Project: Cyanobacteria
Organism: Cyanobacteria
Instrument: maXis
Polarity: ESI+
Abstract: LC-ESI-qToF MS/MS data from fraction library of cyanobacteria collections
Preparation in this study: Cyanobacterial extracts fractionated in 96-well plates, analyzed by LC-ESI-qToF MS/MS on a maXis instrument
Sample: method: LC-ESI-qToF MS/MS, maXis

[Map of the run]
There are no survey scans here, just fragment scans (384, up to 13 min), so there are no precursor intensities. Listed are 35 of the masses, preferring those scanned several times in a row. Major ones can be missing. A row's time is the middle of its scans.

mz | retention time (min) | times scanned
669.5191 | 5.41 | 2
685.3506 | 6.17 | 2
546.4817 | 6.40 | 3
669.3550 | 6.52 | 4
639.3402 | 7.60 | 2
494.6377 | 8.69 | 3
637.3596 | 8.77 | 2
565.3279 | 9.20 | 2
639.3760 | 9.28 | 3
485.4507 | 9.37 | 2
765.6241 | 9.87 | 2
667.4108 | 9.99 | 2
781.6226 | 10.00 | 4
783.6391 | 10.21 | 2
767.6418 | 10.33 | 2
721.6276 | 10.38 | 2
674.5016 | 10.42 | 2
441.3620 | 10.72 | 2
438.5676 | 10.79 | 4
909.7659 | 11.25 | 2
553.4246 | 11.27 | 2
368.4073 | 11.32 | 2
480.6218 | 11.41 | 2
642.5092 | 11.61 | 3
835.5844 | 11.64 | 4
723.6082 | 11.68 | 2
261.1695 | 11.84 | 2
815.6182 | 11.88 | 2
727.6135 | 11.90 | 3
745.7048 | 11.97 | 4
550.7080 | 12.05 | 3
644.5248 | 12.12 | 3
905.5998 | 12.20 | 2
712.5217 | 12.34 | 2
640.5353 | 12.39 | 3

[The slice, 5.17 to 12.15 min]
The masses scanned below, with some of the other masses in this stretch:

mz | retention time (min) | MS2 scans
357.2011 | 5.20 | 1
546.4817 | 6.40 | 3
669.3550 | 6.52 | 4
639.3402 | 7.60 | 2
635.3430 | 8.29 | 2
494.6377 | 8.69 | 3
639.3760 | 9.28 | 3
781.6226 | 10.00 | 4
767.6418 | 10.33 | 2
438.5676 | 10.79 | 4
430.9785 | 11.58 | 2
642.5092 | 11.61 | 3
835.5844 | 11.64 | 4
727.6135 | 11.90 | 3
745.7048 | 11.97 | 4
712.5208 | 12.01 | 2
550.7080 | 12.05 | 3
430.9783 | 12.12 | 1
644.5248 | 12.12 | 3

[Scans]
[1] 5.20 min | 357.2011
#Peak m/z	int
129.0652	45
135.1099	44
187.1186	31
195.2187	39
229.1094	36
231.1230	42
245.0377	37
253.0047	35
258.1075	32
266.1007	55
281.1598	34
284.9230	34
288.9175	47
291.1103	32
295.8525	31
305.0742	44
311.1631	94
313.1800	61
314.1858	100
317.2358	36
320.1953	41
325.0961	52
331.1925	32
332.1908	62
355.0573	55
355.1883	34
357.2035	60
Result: Tentative composition C20H30NaO4+. This scan alone may not settle the call.

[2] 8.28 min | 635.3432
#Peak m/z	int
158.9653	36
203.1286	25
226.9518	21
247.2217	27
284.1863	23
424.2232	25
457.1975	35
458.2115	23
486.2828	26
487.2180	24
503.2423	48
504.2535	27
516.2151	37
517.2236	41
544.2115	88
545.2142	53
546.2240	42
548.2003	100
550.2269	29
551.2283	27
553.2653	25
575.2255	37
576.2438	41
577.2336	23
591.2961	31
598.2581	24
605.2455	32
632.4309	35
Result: Tentative composition C30H47N6O9+. The call may need more than this one scan.

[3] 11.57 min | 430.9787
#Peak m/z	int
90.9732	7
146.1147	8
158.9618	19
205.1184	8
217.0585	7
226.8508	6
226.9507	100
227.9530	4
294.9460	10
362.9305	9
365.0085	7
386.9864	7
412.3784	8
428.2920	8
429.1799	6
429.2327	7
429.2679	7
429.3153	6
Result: Reads as inorganic or metal-containing ion. This scan alone may not settle the call. (p = 0.78)

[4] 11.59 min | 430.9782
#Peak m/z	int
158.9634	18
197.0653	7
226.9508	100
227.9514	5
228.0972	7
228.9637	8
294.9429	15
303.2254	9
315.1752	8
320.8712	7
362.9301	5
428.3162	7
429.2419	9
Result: Reads as inorganic or metal-containing ion. (p = 0.80)

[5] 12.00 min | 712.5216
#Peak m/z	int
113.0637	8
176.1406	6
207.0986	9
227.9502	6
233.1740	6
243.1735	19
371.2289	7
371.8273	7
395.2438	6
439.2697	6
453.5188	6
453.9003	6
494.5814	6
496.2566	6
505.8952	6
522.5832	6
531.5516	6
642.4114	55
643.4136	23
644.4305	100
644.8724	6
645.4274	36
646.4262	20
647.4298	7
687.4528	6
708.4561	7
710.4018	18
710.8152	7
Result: Tentative composition C38H76NNaO7P+. This ion alone may not settle the call. Some main peaks are unassigned, so the spectrum may be mixed.

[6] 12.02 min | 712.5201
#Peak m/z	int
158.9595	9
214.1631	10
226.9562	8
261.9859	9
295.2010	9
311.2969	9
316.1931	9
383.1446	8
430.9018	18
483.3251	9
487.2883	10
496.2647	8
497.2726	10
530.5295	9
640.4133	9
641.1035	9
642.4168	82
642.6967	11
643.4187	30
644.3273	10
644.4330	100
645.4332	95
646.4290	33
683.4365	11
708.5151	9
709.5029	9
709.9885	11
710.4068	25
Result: Tentative composition C38H76NNaO7P+. This ion alone may not settle the call. Some main peaks are unassigned, so the spectrum may be mixed.

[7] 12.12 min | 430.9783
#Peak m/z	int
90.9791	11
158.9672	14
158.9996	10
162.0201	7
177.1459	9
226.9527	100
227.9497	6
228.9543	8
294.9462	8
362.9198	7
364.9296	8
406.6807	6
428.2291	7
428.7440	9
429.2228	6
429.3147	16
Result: Reads as inorganic or metal-containing ion. This scan alone may not settle the call. (p = 0.72)

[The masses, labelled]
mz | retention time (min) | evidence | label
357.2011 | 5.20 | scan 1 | tentatively C20H30NaO4+
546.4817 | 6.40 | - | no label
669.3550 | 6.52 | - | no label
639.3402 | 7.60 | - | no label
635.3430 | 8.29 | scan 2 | tentatively C30H47N6O9+
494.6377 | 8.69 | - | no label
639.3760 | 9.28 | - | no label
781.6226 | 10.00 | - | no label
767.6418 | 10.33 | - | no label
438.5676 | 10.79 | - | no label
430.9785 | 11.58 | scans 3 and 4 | probably an inorganic or metal-containing ion
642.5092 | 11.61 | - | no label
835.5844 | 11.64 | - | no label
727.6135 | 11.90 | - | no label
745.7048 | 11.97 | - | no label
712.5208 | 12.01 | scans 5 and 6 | tentatively C38H76NNaO7P+ (the spectrum may be mixed)
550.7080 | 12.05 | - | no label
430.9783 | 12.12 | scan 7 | probably an inorganic or metal-containing ion
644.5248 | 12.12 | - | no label